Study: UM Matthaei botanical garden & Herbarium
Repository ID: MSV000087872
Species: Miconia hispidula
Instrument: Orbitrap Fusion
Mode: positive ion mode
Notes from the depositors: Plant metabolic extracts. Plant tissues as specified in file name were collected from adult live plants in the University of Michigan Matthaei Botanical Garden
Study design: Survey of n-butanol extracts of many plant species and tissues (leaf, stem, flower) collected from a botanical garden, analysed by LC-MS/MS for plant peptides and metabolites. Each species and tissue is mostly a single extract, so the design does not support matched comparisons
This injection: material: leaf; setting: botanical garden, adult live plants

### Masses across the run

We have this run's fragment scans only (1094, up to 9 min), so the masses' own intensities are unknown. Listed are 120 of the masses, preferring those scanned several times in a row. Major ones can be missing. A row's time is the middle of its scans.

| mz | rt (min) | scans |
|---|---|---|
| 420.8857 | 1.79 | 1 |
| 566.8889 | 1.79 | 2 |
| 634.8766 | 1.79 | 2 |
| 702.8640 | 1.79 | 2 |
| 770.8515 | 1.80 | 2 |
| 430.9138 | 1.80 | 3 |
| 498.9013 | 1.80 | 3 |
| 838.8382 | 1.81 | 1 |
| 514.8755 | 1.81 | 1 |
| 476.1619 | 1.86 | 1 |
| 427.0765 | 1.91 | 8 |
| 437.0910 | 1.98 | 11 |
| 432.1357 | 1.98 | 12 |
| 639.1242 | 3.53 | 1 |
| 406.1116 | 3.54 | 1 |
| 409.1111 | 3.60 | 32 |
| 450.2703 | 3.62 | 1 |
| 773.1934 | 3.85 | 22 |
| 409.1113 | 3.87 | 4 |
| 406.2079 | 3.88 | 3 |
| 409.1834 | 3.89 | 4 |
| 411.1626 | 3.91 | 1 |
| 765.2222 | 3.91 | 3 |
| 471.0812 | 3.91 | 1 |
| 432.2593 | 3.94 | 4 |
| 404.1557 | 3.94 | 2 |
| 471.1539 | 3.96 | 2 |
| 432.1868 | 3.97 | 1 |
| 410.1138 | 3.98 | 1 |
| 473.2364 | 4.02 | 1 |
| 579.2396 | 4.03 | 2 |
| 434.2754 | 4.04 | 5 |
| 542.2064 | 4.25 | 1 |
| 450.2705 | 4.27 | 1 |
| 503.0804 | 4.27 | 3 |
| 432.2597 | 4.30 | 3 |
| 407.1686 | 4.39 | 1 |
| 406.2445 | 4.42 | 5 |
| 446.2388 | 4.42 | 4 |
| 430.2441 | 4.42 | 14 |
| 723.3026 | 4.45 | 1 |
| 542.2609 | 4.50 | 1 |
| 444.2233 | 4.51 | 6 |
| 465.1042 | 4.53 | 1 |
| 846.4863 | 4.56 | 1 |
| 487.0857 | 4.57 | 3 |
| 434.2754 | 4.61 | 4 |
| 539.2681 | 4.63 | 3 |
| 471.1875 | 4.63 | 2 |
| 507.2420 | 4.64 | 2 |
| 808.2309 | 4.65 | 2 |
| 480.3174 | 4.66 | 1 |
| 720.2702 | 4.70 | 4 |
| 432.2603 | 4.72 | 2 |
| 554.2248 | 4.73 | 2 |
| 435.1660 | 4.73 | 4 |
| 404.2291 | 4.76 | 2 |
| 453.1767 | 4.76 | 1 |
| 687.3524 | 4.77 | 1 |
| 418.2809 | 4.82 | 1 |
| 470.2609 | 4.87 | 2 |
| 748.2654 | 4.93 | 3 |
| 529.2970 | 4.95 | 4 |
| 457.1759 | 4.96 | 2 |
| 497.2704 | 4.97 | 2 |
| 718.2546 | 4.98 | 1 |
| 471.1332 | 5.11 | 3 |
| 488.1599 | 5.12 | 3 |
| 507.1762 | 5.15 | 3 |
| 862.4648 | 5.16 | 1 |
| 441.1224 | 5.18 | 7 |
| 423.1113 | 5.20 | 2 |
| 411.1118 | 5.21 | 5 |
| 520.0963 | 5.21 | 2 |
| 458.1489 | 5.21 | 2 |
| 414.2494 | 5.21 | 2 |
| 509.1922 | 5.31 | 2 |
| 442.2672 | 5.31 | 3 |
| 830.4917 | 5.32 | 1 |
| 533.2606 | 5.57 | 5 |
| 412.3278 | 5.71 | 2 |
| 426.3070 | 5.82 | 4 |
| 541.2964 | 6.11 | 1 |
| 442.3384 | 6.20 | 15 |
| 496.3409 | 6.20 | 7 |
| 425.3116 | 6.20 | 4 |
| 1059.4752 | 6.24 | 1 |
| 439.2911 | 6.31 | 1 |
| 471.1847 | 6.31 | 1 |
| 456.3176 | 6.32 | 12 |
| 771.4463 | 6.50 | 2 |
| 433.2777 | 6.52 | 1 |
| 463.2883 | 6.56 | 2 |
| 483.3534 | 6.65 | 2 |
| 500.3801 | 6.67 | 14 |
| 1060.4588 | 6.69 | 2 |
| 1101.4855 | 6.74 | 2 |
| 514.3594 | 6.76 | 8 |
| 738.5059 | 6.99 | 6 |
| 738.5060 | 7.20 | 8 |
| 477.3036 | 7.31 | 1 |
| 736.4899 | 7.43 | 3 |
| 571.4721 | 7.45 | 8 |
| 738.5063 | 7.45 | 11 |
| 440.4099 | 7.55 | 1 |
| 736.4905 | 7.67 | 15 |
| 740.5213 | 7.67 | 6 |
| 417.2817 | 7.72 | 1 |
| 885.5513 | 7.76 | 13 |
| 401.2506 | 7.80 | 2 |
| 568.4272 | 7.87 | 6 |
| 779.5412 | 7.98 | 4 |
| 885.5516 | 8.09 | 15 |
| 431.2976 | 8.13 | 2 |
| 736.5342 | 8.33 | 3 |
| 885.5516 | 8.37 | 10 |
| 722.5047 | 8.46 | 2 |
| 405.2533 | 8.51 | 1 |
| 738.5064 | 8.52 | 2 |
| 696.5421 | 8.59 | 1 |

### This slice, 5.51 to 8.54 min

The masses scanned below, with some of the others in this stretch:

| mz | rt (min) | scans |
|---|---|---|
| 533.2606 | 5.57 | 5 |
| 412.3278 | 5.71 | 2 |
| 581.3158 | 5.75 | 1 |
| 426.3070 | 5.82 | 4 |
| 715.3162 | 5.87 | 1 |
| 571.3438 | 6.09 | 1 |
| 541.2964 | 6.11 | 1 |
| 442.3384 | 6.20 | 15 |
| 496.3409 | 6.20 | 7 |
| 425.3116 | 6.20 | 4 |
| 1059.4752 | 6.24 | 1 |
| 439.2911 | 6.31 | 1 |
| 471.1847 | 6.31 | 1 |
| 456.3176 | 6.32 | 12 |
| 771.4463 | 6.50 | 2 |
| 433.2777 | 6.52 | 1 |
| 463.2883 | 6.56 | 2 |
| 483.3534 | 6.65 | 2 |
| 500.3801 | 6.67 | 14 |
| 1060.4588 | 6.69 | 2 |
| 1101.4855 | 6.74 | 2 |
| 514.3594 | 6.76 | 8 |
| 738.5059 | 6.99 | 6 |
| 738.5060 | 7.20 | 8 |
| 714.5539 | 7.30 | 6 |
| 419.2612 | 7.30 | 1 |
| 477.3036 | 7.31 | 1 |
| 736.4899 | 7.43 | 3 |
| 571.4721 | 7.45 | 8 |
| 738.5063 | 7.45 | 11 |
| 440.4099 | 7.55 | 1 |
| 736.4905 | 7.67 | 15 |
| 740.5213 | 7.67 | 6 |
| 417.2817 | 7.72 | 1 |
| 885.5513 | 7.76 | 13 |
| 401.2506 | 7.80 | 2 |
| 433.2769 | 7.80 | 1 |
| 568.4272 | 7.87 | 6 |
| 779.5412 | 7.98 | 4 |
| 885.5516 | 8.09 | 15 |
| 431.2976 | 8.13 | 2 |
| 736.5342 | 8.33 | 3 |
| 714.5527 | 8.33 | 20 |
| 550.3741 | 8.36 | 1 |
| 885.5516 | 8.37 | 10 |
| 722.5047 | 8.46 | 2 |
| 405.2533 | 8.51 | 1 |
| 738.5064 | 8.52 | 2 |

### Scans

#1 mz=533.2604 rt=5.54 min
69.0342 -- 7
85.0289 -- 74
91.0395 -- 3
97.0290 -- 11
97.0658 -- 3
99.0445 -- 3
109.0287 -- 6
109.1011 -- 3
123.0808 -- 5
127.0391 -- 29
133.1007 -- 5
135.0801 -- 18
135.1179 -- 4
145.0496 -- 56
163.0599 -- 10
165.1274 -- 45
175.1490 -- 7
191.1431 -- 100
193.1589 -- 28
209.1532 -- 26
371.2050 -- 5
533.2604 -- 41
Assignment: Composition C25H41O12+; not identified further. Confidence 0.98.
Fragment ions:
m/z 69.0342 C4H5O+
m/z 85.0289 C4H5O2+
m/z 97.0290 C5H5O2+
m/z 109.0287 C6H5O2+
m/z 123.0808 C8H11O+
m/z 127.0391 C6H7O3+
m/z 133.1007 C10H13+
m/z 135.0801 C9H11O+
m/z 145.0496 C6H9O4+
m/z 163.0599 C6H11O5+
m/z 165.1274 C11H17O+
m/z 175.1490 C13H19+
m/z 191.1431 C13H19O+
m/z 193.1589 C13H21O+
m/z 209.1532 C13H21O2+
m/z 533.2604 C25H41O12+ (precursor)

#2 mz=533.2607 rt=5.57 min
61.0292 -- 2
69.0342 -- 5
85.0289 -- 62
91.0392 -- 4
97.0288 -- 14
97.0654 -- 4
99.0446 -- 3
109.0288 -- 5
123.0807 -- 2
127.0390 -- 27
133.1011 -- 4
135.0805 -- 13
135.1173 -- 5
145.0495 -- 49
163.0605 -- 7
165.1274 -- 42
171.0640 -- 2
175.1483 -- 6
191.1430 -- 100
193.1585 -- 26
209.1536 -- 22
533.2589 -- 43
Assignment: Composition C25H41O12+; not identified further. Confidence 0.98.
Fragment ions:
m/z 69.0342 C4H5O+
m/z 85.0289 C4H5O2+
m/z 91.0392 C3H7O3+
m/z 97.0288 C5H5O2+
m/z 109.0288 C6H5O2+
m/z 127.0390 C6H7O3+
m/z 135.0805 C9H11O+
m/z 135.1173 C10H15+
m/z 145.0495 C6H9O4+
m/z 163.0605 C6H11O5+
m/z 165.1274 C11H17O+
m/z 175.1483 C13H19+
m/z 191.1430 C13H19O+
m/z 193.1585 C13H21O+
m/z 209.1536 C13H21O2+
m/z 533.2589 C25H41O12+ (precursor)

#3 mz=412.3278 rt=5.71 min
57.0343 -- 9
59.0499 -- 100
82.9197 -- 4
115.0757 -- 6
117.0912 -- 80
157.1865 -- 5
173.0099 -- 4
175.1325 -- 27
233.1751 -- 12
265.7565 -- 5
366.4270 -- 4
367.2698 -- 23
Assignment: Likely formula C20H42O7 ([M+NH4]+, ion C20H46NO7+). Confidence 0.97.
Fragment ions:
m/z 57.0343 C3H5O+
m/z 59.0499 C3H7O+
m/z 115.0757 C6H11O2+
m/z 117.0912 C6H13O2+
m/z 175.1325 C9H19O3+
m/z 367.2698 C18H39O7+ (C2H7N lost)
Chance of each structure for C20H42O7 [M+NH4]+:
0.24 CCOC(C)COC(C)COC(C)COC(C)COC(C)COC(C)CO
0.20 CCOCC(C)OCC(C)OCC(C)OCC(C)OCC(C)OCC(C)O
0.56 other

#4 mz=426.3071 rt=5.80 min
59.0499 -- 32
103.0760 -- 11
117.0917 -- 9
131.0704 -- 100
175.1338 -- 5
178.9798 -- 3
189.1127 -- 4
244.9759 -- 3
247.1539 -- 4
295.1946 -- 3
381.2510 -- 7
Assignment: Tentative composition C20H44NO8+. Confidence 0.67.
Fragment ions:
m/z 59.0499 C3H7O+
m/z 103.0760 C5H11O2+
m/z 117.0917 C6H13O2+
m/z 131.0704 C6H11O3+
m/z 175.1338 C9H19O3+
m/z 189.1127 C9H17O4+

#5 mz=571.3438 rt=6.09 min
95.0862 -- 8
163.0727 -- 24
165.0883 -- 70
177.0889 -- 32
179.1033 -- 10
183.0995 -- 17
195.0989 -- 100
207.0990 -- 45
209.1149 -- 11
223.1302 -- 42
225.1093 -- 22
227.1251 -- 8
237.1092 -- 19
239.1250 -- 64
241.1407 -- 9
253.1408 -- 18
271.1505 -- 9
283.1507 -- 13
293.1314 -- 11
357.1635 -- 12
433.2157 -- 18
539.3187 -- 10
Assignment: Losses from the precursor: CH4O to 539.3187. Fragments with one fitting formula: 95.0862 C7H11+. No formula scored well. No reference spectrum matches.

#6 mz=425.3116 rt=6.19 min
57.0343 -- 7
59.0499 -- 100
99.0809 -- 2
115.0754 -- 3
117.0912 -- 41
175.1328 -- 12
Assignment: Neutral formula C21H44O8 ([M+H]+); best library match PPG (7), SMILES CC(O)COC(C)COC(C)COC(C)COC(C)COC(C)COC(C)CO.
Fragment ions:
m/z 57.0343 C3H5O+
m/z 59.0499 C3H7O+
m/z 99.0809 C6H11O+
m/z 115.0754 C6H11O2+
m/z 117.0912 C6H13O2+
m/z 175.1328 C9H19O3+

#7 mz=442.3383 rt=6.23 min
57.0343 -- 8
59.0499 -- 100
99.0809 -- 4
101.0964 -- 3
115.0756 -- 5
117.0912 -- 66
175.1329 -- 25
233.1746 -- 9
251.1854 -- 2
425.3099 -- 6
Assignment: Appears at about the same time as scan 6, and the two masses fit one molecule, C21H44O8, as [M+H]+ there and [M+NH4]+ here. [M+NH4]+ of C21H44O8, probably PPG (7), CC(O)COC(C)COC(C)COC(C)COC(C)COC(C)COC(C)CO. Confidence 0.86. Class: Organooxygen compounds.
Fragment ions:
m/z 57.0343 C3H5O+
m/z 59.0499 C3H7O+
m/z 115.0756 C6H11O2+
m/z 117.0912 C6H13O2+
m/z 175.1329 C9H19O3+
m/z 233.1746 C12H25O4+
m/z 425.3099 C21H45O8+ (NH3 lost)
Chance of each structure for C21H44O8 [M+NH4]+:
0.86 PPG (7), CC(O)COC(C)COC(C)COC(C)COC(C)COC(C)COC(C)CO
0.03 CC(O)COCC(C)OCC(C)OCC(C)OCC(C)OCC(C)OCC(C)O
0.11 other

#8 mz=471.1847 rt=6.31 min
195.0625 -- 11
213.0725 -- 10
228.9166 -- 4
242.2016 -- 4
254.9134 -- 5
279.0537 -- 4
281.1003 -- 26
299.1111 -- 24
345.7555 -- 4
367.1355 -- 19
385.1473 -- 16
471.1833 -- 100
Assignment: [M+Na]+ of C20H32O11, probably CC(O)CC(=O)OC(C)CC(=O)OC(C)CC(=O)OC(C)CC(=O)OC(C)CC(=O)O. Confidence 0.77.
Fragment ions:
m/z 195.0625 C8H12NaO4+
m/z 281.1003 C12H18NaO6+ (C8H14O5 lost)
m/z 299.1111 C12H20NaO7+ (C8H12O4 lost)
m/z 367.1355 C16H24NaO8+ (C4H8O3 lost)
m/z 385.1473 C16H26NaO9+ (C4H6O2 lost)
m/z 471.1833 C20H32NaO11+ (precursor)
Chance of each structure for C20H32O11 [M+Na]+:
0.77 CC(O)CC(=O)OC(C)CC(=O)OC(C)CC(=O)OC(C)CC(=O)OC(C)CC(=O)O
0.23 other

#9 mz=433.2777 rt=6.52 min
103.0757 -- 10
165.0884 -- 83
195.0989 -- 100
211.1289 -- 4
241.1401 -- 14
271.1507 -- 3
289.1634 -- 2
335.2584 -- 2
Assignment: Fragments with one fitting formula: 103.0757 C5H11O2+. No formula scored well. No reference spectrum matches.

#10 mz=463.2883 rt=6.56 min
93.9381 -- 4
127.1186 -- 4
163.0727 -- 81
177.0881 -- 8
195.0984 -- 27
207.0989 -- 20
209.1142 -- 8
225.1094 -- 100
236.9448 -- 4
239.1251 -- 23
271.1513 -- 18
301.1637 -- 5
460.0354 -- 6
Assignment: No formula scored well. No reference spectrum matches.

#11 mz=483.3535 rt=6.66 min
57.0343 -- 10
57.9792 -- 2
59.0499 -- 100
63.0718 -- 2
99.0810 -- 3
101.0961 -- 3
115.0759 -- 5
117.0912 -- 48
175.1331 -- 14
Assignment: [M+H]+, C24H50O9, CC(O)COC(C)COC(C)COC(C)COC(C)COC(C)COC(C)COC(C)CO, PPG (8) [level 2].
Fragment ions:
m/z 57.0343 C3H5O+
m/z 59.0499 C3H7O+
m/z 99.0810 C6H11O+
m/z 101.0961 C6H13O+
m/z 115.0759 C6H11O2+
m/z 117.0912 C6H13O2+
m/z 175.1331 C9H19O3+

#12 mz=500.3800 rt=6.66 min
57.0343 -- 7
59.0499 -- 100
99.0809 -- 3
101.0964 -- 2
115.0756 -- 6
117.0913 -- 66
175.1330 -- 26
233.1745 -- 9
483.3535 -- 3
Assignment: Appears at about the same time as scan 11, and the two masses fit one molecule, C24H50O9, as [M+H]+ there and [M+NH4]+ here. [M+NH4]+ of C24H50O9, probably PPG (8), CC(O)COC(C)COC(C)COC(C)COC(C)COC(C)COC(C)COC(C)CO. Confidence 0.72.
Fragment ions:
m/z 57.0343 C3H5O+
m/z 59.0499 C3H7O+
m/z 115.0756 C6H11O2+
m/z 117.0913 C6H13O2+
m/z 175.1330 C9H19O3+
m/z 233.1745 C12H25O4+
Chance of each structure for C24H50O9 [M+NH4]+:
0.72 PPG (8), CC(O)COC(C)COC(C)COC(C)COC(C)COC(C)COC(C)COC(C)CO
0.06 CC(O)COC(C)COC(C)COC(C)COCC(C)OCC(C)OCC(C)OCC(C)O
0.22 other

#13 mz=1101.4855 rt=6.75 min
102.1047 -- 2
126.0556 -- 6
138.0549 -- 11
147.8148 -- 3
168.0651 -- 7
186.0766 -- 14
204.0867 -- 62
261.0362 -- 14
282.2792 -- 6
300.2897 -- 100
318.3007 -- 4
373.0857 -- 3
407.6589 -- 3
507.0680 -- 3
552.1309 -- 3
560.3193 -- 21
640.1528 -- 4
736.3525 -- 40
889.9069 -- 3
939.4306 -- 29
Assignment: Losses from the precursor: C6H10O5 to 939.4306. Fragments with one fitting formula: 126.0556 C6H8NO2+. No formula scored well. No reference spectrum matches.

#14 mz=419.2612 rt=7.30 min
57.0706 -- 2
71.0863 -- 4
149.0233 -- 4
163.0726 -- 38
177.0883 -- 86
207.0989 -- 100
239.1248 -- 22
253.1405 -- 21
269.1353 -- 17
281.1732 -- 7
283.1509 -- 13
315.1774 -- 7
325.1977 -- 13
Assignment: [M+H]+ of C17H34N6O6; a weak lead is COCCN(COC)c1nc(N(CCOC)COC)nc(N(COC)COC)n1 or something close to it. Confidence 0.50.
Fragment ions:
m/z 177.0883 C7H9N6+
m/z 239.1248 C8H19N2O6+ (C9H16N4 lost)
m/z 253.1405 C9H21N2O6+ (C8H14N4 lost)
m/z 315.1774 C12H23N6O4+ (C5H12O2 lost)
m/z 325.1977 C14H25N6O3+
Chance of each structure for C17H34N6O6 [M+H]+:
0.41 COCCN(COC)c1nc(N(CCOC)COC)nc(N(COC)COC)n1
0.59 other

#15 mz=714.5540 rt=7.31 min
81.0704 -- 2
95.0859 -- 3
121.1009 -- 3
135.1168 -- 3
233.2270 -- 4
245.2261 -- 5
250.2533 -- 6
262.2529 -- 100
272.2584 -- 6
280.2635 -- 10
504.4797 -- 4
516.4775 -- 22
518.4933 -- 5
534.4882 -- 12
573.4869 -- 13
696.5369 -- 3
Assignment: Tentatively the lipid HexCer 34:2;O3 (C40H75NO9, [M+H]+). Confidence 0.63.
Fragment ions:
m/z 233.2270 C17H29+
m/z 245.2261 C18H29+
m/z 250.2533 C17H32N+
m/z 262.2529 C18H32N+
m/z 272.2584 C16H34NO2+
m/z 280.2635 C18H34NO+
m/z 504.4797 C33H62NO2+
m/z 516.4775 C34H62NO2+ (C6H14O7 lost)
m/z 518.4933 C34H64NO2+ (C6H12O7 lost)
m/z 534.4882 C34H64NO3+ (C6H12O6 lost)
m/z 573.4869 C37H65O4+

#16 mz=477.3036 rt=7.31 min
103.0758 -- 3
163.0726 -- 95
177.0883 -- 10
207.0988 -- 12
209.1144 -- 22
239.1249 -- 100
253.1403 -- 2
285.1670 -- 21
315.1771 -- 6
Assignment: No formula scored well. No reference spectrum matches.

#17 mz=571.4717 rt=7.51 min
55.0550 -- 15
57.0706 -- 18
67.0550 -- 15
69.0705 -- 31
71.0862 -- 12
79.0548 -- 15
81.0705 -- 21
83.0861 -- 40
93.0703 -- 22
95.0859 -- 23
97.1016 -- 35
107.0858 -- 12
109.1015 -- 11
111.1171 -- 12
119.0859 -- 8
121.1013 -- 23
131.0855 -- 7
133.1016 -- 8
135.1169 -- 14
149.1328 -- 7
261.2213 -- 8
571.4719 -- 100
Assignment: Tentative composition C37H63O4+.
Fragment ions:
m/z 55.0550 C4H7+
m/z 57.0706 C4H9+
m/z 67.0550 C5H7+
m/z 69.0705 C5H9+
m/z 71.0862 C5H11+
m/z 79.0548 C6H7+
m/z 81.0705 C6H9+
m/z 83.0861 C6H11+
m/z 93.0703 C7H9+
m/z 95.0859 C7H11+
m/z 97.1016 C7H13+
m/z 107.0858 C8H11+
m/z 109.1015 C8H13+
m/z 111.1171 C8H15+
m/z 119.0859 C9H11+
m/z 121.1013 C9H13+
m/z 131.0855 C10H11+
m/z 133.1016 C10H13+
m/z 135.1169 C10H15+
m/z 149.1328 C11H17+
m/z 261.2213 C18H29O+
m/z 571.4719 C37H63O4+ (precursor)

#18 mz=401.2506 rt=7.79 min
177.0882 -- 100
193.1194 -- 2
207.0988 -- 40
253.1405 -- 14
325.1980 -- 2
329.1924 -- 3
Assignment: Ranked ion formulas (unconfirmed): C19H38NaO7+, score 0.10. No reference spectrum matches.

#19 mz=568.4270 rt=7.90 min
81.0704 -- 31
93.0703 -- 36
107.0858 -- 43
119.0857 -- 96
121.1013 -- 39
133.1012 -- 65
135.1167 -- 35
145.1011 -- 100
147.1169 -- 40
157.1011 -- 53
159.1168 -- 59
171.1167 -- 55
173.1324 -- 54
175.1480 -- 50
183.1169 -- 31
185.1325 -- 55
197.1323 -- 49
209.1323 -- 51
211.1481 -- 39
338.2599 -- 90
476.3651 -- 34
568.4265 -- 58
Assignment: Fragments with one fitting formula: 173.1324 C13H17+, 171.1167 C13H15+, 159.1168 C12H15+, 157.1011 C12H13+, 147.1169 C11H15+, 145.1011 C11H13+, 135.1167 C10H15+, 133.1012 C10H13+, 121.1013 C9H13+, 119.0857 C9H11+, 107.0858 C8H11+, 93.0703 C7H9+, 81.0704 C6H9+. Ranked ion formulas (unconfirmed): C38H54N3O+, score 0.36. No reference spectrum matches.

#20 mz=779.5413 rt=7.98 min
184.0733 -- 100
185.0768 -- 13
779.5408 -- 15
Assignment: Probably PC 36:6, C44H76NO8P, as [M+H]+. The selected precursor is its M+1 isotope peak. Confidence 0.85.

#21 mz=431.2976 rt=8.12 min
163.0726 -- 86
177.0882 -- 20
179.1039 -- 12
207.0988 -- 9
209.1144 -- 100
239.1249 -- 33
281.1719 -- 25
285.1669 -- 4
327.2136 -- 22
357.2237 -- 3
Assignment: Ranked ion formulas (unconfirmed): C21H44NaO7+, score 0.09. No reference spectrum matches.

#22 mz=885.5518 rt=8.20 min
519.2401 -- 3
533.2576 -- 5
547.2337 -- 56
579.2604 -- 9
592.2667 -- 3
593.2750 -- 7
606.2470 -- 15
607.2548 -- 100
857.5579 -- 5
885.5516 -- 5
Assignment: [M+H]+ of C55H72N4O6; a weak lead is Pheophytin-b, C=Cc1c(C)c2cc3nc(c4c5[nH]c(cc6nc(cc1[nH]2)C(C=O)=C6CC)c(C)c5C(=O)C4C(=O)OC)C(CCC(=O)OCC=C(C)CCCC(C)CCCC(C)CCCC(C)C)C3C or something close to it. Confidence 0.66.
Fragment ions:
m/z 547.2337 C33H31N4O4+
m/z 579.2604 C34H35N4O5+
m/z 593.2750 C35H37N4O5+
m/z 606.2470 C35H34N4O6+•
m/z 607.2548 C35H35N4O6+
m/z 857.5579 C54H73N4O5+ (CO lost)
m/z 885.5516 C55H73N4O6+ (precursor)

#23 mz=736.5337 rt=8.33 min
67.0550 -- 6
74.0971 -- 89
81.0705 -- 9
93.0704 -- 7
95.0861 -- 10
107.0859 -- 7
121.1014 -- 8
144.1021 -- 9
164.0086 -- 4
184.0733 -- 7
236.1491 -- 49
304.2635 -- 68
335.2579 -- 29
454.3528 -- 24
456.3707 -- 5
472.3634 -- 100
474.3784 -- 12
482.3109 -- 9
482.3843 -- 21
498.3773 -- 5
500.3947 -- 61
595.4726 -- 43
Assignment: Tentatively the lipid HexCer 34:2;O3 (C40H75NO9, [M+Na]+). Another ion of the same compound would help confirm this. Confidence 0.57.
Fragment ions:
m/z 67.0550 C5H7+
m/z 74.0971 C4H12N+
m/z 81.0705 C6H9+
m/z 93.0704 C7H9+
m/z 95.0861 C7H11+
m/z 107.0859 C8H11+
m/z 121.1014 C9H13+
m/z 144.1021 C7H14NO2+
m/z 236.1491 C10H22NO5+
m/z 304.2635 C20H34NO+
m/z 335.2579 C21H35O3+
m/z 456.3707 C26H50NO5+
m/z 474.3784 C26H52NO6+
m/z 498.3773 C26H53NNaO6+

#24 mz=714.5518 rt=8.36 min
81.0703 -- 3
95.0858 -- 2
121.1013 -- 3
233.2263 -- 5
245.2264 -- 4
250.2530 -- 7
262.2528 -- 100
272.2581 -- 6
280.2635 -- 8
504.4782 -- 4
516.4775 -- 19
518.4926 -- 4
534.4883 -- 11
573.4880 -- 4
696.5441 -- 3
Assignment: Tentatively the lipid HexCer 34:2;O3 (C40H75NO9, [M+H]+). Confidence 0.63.
Fragment ions:
m/z 233.2263 C17H29+
m/z 245.2264 C18H29+
m/z 250.2530 C17H32N+
m/z 262.2528 C18H32N+
m/z 272.2581 C16H34NO2+
m/z 280.2635 C18H34NO+
m/z 504.4782 C33H62NO2+
m/z 516.4775 C34H62NO2+ (C6H14O7 lost)
m/z 518.4926 C34H64NO2+ (C6H12O7 lost)
m/z 534.4883 C34H64NO3+ (C6H12O6 lost)
m/z 573.4880 C37H65O4+

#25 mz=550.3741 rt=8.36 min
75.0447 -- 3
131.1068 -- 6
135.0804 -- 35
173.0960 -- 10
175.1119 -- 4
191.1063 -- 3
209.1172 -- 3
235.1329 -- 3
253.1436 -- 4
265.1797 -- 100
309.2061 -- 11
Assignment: [M+NH4]+ of C31H48O7; best candidate, uncertain: CCCCOCCOCC(O)COc1ccc(C(C)(C)c2ccc(OCC(O)COCCCC)cc2)cc1. Confidence 0.65.
Fragment ions:
m/z 131.1068 C7H15O2+
m/z 135.0804 C9H11O+
m/z 173.0960 C12H13O+
m/z 265.1797 C16H25O3+
m/z 309.2061 C18H29O4+
Chance of each structure for C31H48O7 [M+NH4]+:
0.65 CCCCOCCOCC(O)COc1ccc(C(C)(C)c2ccc(OCC(O)COCCCC)cc2)cc1
0.03 CC(C)COCCOCC(O)COc1ccc(C(C)(C)c2ccc(OCC(O)COCC(C)C)cc2)cc1 (in silico)
0.32 other

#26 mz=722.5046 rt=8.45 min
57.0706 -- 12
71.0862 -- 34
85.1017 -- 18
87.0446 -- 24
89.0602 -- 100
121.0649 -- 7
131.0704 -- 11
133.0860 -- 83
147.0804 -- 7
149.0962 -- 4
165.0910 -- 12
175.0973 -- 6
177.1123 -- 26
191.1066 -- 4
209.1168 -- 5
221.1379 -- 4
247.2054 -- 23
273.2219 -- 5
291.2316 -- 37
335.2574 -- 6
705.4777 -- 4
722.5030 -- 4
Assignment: [M+NH4]+ of C37H68O12; a weak lead is CCCCCCCCCc1ccc(OCCOCCOCCOCCOCCOCCOCCOCCOCCOCCOCCO)cc1 or something close to it. Confidence 0.52.
Fragment ions:
m/z 57.0706 C4H9+
m/z 71.0862 C5H11+
m/z 85.1017 C6H13+
m/z 87.0446 C4H7O2+
m/z 89.0602 C4H9O2+
m/z 121.0649 C8H9O+
m/z 131.0704 C6H11O3+
m/z 133.0860 C6H13O3+
m/z 147.0804 C10H11O+
m/z 149.0962 C10H13O+
m/z 165.0910 C10H13O2+
m/z 175.0973 C8H15O4+
m/z 177.1123 C8H17O4+
m/z 209.1168 C12H17O3+
m/z 221.1379 C10H21O5+
m/z 247.2054 C17H27O+
m/z 273.2219 C19H29O+
m/z 291.2316 C19H31O2+
m/z 335.2574 C21H35O3+
m/z 722.5030 C37H72NO12+ (precursor)
Chance of each structure for C37H68O12 [M+NH4]+:
0.37 CCCCCCCCCc1ccc(OCCOCCOCCOCCOCCOCCOCCOCCOCCOCCOCCO)cc1
0.11 CCCCCCC(C)(C)c1ccc(OCCOCCOCCOCCOCCOCCOCCOCCOCCOCCOCCO)cc1
0.06 CCC(C)CCC(CC)c1ccc(OCCOCCOCCOCCOCCOCCOCCOCCOCCOCCOCCO)cc1
0.46 other

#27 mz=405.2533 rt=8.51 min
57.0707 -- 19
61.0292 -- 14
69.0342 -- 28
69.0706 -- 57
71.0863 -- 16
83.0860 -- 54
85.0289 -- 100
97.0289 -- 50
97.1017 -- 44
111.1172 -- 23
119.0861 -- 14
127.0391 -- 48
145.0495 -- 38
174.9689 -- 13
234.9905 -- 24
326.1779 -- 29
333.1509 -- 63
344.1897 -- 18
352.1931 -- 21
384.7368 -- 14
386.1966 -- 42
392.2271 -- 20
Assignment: Fragments with one fitting formula: 127.0391 C6H7O3+, 119.0861 C9H11+, 111.1172 C8H15+, 97.1017 C7H13+, 97.0289 C5H5O2+, 85.0289 C4H5O2+, 83.0860 C6H11+, 71.0863 C5H11+, 69.0706 C5H9+, 69.0342 C4H5O+, 61.0292 C2H5O2+. No formula scored well. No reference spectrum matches.

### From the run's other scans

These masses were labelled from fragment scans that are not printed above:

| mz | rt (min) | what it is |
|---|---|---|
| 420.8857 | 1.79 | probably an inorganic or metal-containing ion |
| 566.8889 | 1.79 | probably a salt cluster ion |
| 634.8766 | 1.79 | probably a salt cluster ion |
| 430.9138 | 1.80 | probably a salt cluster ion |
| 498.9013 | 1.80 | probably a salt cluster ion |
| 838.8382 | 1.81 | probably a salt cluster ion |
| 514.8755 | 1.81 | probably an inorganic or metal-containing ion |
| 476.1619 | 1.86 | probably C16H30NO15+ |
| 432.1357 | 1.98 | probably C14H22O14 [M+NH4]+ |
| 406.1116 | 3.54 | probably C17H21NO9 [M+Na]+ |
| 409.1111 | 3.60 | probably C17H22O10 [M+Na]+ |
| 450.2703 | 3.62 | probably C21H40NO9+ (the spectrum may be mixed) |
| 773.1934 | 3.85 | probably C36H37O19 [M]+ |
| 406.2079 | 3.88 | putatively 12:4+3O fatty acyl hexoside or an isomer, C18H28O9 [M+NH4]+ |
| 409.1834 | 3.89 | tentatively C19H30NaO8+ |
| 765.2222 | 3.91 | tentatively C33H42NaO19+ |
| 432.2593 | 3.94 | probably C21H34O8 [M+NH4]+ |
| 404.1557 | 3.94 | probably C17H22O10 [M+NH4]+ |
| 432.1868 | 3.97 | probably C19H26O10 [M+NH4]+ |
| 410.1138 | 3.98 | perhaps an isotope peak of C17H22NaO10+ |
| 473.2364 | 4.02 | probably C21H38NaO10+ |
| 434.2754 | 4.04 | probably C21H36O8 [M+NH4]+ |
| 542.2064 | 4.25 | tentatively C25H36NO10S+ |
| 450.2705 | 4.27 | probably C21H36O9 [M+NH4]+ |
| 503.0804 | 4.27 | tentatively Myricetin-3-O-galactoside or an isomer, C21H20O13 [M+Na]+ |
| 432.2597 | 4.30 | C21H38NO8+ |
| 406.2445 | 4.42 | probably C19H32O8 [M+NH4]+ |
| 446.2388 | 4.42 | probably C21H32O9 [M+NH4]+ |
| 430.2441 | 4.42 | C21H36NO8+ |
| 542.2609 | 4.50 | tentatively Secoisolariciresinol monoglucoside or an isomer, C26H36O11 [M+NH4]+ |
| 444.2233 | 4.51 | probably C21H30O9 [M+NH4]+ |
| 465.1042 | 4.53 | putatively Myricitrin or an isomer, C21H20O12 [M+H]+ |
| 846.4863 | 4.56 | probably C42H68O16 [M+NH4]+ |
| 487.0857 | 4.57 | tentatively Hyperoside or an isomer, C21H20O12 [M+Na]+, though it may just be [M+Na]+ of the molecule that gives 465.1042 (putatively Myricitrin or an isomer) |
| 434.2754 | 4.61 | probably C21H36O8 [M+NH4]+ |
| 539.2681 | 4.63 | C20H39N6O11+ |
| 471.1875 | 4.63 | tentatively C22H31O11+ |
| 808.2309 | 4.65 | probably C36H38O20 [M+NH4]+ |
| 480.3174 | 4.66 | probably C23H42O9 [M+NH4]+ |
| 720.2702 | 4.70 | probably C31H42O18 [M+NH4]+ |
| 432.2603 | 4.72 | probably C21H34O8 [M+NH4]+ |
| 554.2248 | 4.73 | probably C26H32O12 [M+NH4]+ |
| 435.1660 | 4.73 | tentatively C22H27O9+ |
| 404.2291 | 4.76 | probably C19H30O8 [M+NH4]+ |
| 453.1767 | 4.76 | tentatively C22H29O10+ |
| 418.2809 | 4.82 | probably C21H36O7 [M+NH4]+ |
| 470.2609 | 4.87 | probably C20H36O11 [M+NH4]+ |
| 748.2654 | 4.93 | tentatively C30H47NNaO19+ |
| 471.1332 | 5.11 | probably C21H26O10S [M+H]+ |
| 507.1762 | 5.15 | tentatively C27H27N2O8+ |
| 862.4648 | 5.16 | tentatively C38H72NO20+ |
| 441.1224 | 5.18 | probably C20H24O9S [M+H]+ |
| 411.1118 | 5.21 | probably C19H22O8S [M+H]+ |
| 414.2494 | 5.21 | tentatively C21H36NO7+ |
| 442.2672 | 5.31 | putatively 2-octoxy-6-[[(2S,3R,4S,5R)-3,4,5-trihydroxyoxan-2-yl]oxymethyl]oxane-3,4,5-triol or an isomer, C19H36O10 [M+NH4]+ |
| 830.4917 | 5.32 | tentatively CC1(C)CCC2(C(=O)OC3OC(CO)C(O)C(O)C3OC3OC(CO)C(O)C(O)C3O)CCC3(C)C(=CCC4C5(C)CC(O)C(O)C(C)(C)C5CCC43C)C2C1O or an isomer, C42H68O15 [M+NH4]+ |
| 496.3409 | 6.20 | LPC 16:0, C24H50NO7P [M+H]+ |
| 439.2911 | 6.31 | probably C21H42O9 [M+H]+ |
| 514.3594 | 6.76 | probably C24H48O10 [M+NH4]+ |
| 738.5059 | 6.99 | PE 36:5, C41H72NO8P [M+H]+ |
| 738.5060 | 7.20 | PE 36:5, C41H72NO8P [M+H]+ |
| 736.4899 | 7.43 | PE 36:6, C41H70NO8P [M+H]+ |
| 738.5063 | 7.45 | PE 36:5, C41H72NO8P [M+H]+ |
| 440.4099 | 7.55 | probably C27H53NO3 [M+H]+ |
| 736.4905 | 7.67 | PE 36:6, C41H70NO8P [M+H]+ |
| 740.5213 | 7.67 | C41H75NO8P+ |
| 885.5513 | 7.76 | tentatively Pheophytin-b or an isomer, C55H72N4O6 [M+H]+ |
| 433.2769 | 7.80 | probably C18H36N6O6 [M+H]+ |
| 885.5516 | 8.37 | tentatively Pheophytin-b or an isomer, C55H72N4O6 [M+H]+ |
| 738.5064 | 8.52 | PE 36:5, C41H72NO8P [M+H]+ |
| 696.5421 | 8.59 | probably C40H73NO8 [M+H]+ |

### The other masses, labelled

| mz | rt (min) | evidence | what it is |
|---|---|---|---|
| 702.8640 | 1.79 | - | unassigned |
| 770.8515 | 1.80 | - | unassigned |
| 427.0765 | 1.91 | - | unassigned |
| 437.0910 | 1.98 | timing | probably [M+Na]+ of the molecule that gives 432.1357 (C14H22O14) |
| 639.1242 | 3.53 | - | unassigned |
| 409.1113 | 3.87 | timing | probably [M+Na]+ of the molecule that gives 404.1557 (C17H22O10) |
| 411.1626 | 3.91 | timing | probably [M+Na]+ of the molecule that gives 406.2079 (putatively 12:4+3O fatty acyl hexoside or an isomer) |
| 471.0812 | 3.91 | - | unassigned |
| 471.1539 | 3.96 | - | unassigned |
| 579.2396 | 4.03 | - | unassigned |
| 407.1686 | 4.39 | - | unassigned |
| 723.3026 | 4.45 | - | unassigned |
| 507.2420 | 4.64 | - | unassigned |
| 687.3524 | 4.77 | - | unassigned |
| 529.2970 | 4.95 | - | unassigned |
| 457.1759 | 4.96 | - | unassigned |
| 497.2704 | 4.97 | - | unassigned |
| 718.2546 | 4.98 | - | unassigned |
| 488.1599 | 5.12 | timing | probably [M+NH4]+ of the molecule that gives 471.1332 (C21H26O10S) |
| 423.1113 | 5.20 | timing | probably [M+H-H2O]+ of the molecule that gives 441.1224 (C20H24O9S) |
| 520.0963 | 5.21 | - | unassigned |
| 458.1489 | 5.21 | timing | probably [M+NH4]+ of the molecule that gives 441.1224 (C20H24O9S) |
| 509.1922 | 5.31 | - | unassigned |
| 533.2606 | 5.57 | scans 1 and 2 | C25H41O12+ |
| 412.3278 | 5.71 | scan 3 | probably C20H42O7 [M+NH4]+ |
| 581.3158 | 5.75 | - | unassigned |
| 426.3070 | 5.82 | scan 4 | tentatively C20H44NO8+ |
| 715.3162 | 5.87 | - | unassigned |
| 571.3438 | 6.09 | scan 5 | unassigned |
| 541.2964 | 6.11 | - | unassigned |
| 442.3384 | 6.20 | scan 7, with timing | probably [M+NH4]+ of the molecule that gives 425.3116 (putatively PPG (7)), usually a lab contaminant |
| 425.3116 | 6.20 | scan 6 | putatively PPG (7), C21H44O8 [M+H]+, usually a lab contaminant |
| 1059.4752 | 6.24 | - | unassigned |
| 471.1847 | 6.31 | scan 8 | likely CC(O)CC(=O)OC(C)CC(=O)OC(C)CC(=O)OC(C)CC(=O)OC(C)CC(=O)O, C20H32O11 [M+Na]+ |
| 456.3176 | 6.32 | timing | probably [M+NH4]+ of the molecule that gives 439.2911 (C21H42O9) |
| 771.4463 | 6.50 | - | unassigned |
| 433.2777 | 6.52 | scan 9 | unassigned |
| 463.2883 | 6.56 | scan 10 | unassigned |
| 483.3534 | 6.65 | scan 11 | putatively PPG (8), C24H50O9 [M+H]+, usually a lab contaminant |
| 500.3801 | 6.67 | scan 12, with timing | probably [M+NH4]+ of the molecule that gives 483.3534 (putatively PPG (8)), usually a lab contaminant |
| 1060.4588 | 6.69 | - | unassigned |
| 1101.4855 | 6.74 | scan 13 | unassigned |
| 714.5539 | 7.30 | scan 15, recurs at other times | tentatively HexCer 34:2;O3, C40H75NO9 [M+H]+ (perhaps background, or a peak's tail) |
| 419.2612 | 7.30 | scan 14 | tentatively COCCN(COC)c1nc(N(CCOC)COC)nc(N(COC)COC)n1 or an isomer, C17H34N6O6 [M+H]+, usually a lab contaminant |
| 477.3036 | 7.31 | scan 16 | unassigned |
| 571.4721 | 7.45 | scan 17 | tentatively C37H63O4+ |
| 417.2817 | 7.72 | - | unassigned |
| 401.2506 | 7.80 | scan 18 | unassigned |
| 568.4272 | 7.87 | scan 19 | unassigned |
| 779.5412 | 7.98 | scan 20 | perhaps an isotope peak of C44H77NO8P+ |
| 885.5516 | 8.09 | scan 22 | tentatively Pheophytin-b or an isomer, C55H72N4O6 [M+H]+ |
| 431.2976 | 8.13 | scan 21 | unassigned |
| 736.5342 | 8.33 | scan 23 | tentatively HexCer 34:2;O3, C40H75NO9 [M+Na]+ |
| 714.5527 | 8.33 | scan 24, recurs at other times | tentatively HexCer 34:2;O3, C40H75NO9 [M+H]+ (perhaps background, or a peak's tail) |
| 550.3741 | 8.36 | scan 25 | tentatively CCCCOCCOCC(O)COc1ccc(C(C)(C)c2ccc(OCC(O)COCCCC)cc2)cc1, C31H48O7 [M+NH4]+, usually a lab contaminant |
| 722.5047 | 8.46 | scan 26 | tentatively CCCCCCCCCc1ccc(OCCOCCOCCOCCOCCOCCOCCOCCOCCOCCOCCO)cc1 or an isomer, C37H68O12 [M+NH4]+, usually a lab contaminant |
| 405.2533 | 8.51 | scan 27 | unassigned |

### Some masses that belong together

- At 1.98 min, 2 masses probably come from one molecule, C14H22O14: 432.1357 [M+NH4]+ and 437.0910 [M+Na]+.
- At 3.88 min, 2 masses probably come from one molecule, putatively 12:4+3O fatty acyl hexoside or an isomer (C18H28O9): 406.2079 [M+NH4]+ and 411.1626 [M+Na]+.
- At 3.94 min, 2 masses probably come from one molecule, C17H22O10: 404.1557 [M+NH4]+ and 409.1113 [M+Na]+.
- At 5.11 min, 2 masses probably come from one molecule, C21H26O10S: 471.1332 [M+H]+ and 488.1599 [M+NH4]+.
- At 5.18 min, 3 masses probably come from one molecule, C20H24O9S: 441.1224 [M+H]+, 458.1489 [M+NH4]+ and 423.1113 [M+H-H2O]+.
- At 6.20 min, 2 masses probably come from one molecule, putatively PPG (7) (C21H44O8), usually a lab contaminant: 425.3116 [M+H]+ and 442.3384 [M+NH4]+.
- At 6.31 min, 2 masses probably come from one molecule, C21H42O9: 439.2911 [M+H]+ and 456.3176 [M+NH4]+.
- At 6.65 min, 2 masses probably come from one molecule, putatively PPG (8) (C24H50O9), usually a lab contaminant: 483.3534 [M+H]+ and 500.3801 [M+NH4]+.